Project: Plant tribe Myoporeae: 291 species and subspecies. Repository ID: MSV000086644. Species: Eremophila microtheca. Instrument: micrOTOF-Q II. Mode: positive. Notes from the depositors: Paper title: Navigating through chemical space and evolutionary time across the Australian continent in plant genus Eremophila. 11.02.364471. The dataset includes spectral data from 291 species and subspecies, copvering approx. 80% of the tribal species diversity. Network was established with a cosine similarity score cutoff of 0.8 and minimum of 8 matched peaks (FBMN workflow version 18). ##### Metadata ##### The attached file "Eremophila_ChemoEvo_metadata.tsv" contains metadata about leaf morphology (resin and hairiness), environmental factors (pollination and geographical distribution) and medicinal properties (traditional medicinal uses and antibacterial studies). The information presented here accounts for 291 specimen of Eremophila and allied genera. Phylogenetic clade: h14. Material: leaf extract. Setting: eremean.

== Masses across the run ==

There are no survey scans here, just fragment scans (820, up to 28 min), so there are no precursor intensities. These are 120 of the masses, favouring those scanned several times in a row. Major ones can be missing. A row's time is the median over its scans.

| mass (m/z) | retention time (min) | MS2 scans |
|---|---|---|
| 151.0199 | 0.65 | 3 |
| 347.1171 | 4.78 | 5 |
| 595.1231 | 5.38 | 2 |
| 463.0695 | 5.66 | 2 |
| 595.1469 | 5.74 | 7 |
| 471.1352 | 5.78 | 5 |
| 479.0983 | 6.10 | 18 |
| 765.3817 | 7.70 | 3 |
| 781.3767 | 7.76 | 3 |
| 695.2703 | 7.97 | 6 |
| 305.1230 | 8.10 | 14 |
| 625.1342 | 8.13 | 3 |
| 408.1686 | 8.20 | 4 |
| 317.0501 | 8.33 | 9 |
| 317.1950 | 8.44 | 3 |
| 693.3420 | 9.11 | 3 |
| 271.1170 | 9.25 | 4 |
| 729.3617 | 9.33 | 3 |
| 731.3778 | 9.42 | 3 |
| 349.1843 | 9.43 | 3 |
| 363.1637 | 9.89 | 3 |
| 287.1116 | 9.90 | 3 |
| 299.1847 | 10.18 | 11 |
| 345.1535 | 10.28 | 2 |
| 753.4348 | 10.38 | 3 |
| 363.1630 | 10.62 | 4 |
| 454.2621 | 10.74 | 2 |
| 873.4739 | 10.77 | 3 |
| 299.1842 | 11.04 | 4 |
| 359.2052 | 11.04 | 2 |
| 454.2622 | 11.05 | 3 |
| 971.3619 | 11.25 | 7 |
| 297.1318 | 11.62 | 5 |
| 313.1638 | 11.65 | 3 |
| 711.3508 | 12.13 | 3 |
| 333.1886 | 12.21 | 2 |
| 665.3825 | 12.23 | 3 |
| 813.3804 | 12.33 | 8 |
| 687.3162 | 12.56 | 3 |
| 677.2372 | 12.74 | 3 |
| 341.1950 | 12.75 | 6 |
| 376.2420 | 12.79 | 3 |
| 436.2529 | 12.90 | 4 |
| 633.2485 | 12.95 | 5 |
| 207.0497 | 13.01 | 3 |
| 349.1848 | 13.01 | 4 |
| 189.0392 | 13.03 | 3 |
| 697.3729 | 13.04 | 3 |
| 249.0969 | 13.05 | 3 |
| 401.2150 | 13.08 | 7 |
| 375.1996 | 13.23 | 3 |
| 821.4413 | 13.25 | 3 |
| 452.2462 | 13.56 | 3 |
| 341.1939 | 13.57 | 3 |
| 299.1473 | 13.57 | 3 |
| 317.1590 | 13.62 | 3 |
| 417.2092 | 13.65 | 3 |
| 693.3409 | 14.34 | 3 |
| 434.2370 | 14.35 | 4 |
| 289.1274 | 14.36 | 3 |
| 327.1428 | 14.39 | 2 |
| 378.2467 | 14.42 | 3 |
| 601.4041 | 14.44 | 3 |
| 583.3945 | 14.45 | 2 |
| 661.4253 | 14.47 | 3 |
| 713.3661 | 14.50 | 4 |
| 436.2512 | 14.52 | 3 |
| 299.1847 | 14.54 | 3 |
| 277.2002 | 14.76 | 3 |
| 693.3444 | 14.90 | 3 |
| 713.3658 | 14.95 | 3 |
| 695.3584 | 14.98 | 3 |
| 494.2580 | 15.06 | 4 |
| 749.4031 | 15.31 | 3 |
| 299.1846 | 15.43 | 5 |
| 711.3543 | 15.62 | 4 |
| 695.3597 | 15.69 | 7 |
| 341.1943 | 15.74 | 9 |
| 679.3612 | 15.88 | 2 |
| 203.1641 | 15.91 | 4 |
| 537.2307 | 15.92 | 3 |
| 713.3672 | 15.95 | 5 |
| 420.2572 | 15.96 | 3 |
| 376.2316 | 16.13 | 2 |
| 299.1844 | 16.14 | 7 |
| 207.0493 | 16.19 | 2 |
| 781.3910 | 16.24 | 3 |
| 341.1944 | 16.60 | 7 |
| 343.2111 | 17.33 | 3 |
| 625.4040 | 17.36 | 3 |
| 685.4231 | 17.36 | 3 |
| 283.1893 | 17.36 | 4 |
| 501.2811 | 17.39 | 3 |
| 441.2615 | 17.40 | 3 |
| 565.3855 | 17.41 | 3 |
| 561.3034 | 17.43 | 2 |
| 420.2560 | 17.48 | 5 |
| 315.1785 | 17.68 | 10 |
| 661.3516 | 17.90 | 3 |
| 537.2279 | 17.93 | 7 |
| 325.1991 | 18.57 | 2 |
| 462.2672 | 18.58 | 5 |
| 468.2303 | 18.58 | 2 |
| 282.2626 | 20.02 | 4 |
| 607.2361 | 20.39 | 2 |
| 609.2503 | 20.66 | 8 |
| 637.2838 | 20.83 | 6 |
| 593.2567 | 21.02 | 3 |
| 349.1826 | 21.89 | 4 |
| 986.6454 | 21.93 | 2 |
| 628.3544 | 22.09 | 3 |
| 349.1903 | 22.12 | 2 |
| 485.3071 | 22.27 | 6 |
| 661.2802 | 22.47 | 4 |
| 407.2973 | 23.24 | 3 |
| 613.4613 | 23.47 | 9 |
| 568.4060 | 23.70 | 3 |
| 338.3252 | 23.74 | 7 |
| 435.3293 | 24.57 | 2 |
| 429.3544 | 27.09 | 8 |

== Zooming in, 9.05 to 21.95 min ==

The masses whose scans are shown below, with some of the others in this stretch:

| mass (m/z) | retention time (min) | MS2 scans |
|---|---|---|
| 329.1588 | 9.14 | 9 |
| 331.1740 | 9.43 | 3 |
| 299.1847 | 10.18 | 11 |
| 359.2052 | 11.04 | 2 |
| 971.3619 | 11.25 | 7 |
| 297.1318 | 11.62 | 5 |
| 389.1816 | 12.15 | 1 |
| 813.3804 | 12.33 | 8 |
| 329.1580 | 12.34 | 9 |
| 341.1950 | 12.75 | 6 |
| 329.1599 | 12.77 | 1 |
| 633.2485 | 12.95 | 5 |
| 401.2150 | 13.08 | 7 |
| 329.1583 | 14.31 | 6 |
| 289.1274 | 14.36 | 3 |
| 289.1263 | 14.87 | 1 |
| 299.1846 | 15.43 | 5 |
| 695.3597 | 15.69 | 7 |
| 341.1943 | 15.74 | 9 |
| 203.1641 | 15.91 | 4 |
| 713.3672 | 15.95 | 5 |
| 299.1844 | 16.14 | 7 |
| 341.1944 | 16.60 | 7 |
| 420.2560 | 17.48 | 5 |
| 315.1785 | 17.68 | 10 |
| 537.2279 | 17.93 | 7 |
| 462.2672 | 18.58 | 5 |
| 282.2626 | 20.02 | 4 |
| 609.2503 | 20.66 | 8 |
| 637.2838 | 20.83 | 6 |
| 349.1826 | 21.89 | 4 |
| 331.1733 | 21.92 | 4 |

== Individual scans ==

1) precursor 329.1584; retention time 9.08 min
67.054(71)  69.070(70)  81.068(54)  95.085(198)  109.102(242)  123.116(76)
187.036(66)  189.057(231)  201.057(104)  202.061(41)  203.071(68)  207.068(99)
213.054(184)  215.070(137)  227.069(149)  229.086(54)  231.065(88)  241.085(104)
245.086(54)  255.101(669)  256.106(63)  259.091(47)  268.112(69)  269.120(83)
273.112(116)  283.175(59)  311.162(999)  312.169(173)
Likely metal adduct ion. Confidence 0.57.

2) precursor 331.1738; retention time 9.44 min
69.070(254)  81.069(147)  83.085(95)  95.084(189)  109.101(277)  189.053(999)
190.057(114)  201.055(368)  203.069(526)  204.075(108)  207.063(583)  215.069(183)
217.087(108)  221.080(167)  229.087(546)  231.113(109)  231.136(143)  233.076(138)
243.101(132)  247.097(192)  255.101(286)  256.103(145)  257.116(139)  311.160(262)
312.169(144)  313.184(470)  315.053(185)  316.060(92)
Ion formula probably C16H27O7+. This spectrum alone may not be enough to confirm it. Much of the strong signal is not assigned to this ion.

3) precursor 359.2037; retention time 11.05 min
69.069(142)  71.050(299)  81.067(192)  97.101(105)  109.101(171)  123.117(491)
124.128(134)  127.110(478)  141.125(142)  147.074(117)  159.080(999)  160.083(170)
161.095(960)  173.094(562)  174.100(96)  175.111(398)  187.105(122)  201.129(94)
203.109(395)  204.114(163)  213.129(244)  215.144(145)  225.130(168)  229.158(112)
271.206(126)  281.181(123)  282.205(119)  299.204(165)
Ion formula probably C16H32NaO7+. This spectrum alone may not be enough to confirm it. Confidence 0.57.
Peak formulas, by exact mass:
- 215.144: C15H19O+
- 201.129: C14H17O+
- 127.110: C8H15O+
- 123.117: C9H15+
- 109.101: C8H13+
- 97.101: C7H13+
- 71.050: C4H7O+
- 69.069: C5H9+

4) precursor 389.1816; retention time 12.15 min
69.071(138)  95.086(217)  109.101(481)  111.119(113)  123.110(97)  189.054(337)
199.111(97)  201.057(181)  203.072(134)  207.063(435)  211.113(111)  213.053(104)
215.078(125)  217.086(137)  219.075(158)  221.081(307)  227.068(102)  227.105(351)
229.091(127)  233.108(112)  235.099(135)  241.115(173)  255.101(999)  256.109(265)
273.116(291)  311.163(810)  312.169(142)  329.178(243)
Likely metal adduct ion. Confidence 0.50.

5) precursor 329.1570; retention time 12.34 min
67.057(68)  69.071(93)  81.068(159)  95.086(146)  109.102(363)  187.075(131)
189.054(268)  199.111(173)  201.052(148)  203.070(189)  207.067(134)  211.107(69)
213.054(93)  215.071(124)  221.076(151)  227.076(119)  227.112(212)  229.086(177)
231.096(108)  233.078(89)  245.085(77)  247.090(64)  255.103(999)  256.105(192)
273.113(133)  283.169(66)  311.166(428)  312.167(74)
Likely metal adduct ion. Confidence 0.57.

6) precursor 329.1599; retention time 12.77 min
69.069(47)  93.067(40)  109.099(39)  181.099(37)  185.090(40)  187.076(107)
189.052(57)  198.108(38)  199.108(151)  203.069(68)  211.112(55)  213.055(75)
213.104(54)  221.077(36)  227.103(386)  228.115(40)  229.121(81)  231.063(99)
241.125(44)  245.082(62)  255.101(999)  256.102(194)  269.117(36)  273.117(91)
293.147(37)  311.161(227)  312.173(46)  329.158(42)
Likely metal adduct ion. Confidence 0.57.

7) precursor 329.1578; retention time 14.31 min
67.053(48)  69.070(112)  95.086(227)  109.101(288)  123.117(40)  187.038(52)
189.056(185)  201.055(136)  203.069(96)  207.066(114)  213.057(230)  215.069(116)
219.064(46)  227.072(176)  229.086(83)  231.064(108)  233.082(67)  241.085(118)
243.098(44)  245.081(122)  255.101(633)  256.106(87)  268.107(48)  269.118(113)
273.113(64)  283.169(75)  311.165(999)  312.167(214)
Likely metal adduct ion. Confidence 0.57.

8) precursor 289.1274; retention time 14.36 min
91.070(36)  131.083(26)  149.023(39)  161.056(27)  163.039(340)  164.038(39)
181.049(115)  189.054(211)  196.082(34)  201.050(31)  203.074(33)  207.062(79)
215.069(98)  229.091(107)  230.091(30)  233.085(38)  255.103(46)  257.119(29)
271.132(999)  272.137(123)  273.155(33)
Likely metal adduct ion. Confidence 0.58.

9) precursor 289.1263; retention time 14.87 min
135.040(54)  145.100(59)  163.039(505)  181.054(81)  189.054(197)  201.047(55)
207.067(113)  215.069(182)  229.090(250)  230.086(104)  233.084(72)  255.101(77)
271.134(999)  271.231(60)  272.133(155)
Likely metal adduct ion. Confidence 0.58.

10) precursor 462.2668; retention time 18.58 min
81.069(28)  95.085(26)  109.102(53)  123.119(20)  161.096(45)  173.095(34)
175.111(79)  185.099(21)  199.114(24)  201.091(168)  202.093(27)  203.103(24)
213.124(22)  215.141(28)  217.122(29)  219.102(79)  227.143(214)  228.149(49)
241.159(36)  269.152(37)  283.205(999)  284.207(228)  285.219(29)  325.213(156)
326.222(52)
Ion formula probably C26H40NO4S+. This spectrum alone may not be enough to confirm it. Confidence 0.54.
Peak formulas, by exact mass:
- 325.213: C22H29O2+
- 283.205: C20H27O+
- 227.143: C16H19O+
- 219.102: C13H15O3+
- 201.091: C13H13O2+
- 175.111: C12H15O+
- 161.096: C11H13O+
- 109.102: C8H13+

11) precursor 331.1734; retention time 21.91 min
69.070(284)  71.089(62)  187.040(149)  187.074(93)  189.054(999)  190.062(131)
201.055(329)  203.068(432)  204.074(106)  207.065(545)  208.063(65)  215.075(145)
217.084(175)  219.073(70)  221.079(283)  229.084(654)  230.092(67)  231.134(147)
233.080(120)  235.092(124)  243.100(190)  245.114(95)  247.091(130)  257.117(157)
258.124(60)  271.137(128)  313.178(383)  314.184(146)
Ion formula probably C16H27O7+. This spectrum alone may not be enough to confirm it. Much of the strong signal is not assigned to this ion.

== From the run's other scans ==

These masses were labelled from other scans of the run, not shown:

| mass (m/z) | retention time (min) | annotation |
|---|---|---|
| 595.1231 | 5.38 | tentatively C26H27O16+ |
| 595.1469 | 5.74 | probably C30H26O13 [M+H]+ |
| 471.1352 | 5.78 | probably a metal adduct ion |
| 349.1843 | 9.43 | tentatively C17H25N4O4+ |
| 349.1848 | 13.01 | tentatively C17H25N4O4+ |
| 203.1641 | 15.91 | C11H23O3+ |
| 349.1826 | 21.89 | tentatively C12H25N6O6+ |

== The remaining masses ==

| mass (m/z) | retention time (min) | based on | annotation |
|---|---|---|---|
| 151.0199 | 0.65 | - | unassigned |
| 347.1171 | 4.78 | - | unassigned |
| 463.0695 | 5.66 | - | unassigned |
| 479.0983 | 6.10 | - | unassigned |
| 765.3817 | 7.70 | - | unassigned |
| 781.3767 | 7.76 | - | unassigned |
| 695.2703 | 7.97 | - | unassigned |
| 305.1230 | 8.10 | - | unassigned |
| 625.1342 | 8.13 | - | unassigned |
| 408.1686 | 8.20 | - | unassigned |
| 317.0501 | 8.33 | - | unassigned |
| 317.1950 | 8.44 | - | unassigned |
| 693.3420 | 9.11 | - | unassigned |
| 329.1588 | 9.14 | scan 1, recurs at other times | probably a metal adduct ion (perhaps background, or a peak's tail) |
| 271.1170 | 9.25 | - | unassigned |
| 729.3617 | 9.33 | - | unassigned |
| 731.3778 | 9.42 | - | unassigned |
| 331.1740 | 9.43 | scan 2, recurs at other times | tentatively C16H27O7+ (the spectrum may be mixed) (perhaps background, or a peak's tail) |
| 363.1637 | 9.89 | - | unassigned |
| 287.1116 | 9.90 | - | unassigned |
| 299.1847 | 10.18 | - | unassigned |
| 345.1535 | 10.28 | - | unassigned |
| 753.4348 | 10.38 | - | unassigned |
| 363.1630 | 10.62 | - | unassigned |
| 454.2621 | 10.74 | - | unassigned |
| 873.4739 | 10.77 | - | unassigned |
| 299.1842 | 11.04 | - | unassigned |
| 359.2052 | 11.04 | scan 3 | tentatively C16H32NaO7+ |
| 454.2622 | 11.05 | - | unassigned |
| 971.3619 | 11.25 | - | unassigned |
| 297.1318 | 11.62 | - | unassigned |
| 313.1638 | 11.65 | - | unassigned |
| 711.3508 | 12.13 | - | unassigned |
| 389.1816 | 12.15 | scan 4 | probably a metal adduct ion |
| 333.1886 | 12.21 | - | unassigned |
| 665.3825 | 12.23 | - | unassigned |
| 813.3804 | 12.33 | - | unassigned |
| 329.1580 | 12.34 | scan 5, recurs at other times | probably a metal adduct ion (perhaps background, or a peak's tail) |
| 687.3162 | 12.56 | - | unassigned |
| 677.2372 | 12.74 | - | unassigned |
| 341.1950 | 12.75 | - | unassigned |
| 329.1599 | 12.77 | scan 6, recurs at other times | probably a metal adduct ion (perhaps background, or a peak's tail) |
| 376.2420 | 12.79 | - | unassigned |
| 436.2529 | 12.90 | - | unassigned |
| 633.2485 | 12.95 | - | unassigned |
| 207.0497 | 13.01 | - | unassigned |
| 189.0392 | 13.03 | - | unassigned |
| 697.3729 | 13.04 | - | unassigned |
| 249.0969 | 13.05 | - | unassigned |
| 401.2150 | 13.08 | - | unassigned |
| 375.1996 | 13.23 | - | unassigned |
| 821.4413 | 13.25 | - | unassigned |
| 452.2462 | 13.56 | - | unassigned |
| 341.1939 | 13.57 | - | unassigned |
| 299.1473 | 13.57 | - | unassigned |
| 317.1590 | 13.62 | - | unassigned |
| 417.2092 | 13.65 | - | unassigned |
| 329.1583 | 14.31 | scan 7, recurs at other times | probably a metal adduct ion (perhaps background, or a peak's tail) |
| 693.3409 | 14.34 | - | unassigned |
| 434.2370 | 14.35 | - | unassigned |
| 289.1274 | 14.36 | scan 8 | probably a metal adduct ion |
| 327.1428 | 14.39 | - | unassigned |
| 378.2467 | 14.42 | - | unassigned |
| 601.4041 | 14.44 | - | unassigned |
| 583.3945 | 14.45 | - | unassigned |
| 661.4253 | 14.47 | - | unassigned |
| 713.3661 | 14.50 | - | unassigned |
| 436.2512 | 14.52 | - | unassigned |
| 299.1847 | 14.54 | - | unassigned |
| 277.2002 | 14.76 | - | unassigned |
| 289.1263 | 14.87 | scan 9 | probably a metal adduct ion |
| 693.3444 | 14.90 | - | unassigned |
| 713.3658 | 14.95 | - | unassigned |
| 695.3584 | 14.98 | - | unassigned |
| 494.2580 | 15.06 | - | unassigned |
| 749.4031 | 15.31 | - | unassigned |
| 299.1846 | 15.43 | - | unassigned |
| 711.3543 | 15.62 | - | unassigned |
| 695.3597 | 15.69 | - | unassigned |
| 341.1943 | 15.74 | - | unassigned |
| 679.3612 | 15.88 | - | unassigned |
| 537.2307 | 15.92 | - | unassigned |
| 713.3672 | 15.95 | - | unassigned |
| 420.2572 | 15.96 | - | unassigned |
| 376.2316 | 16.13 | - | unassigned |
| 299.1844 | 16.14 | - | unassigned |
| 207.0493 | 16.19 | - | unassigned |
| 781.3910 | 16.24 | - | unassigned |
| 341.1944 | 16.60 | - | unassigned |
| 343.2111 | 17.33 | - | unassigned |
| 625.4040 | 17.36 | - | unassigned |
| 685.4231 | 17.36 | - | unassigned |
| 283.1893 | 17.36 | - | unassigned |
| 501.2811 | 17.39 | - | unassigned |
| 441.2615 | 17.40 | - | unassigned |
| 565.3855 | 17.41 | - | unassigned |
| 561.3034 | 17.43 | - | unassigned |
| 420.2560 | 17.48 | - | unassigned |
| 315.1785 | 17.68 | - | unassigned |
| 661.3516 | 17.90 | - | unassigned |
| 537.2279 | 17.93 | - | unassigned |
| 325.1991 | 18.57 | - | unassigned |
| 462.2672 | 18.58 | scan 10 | tentatively C26H40NO4S+ |
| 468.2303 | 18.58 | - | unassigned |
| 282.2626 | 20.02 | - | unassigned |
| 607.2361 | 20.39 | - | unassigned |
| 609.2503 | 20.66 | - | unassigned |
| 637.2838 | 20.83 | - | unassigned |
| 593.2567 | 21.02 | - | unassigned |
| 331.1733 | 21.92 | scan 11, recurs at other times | tentatively C16H27O7+ (the spectrum may be mixed) (perhaps background, or a peak's tail) |
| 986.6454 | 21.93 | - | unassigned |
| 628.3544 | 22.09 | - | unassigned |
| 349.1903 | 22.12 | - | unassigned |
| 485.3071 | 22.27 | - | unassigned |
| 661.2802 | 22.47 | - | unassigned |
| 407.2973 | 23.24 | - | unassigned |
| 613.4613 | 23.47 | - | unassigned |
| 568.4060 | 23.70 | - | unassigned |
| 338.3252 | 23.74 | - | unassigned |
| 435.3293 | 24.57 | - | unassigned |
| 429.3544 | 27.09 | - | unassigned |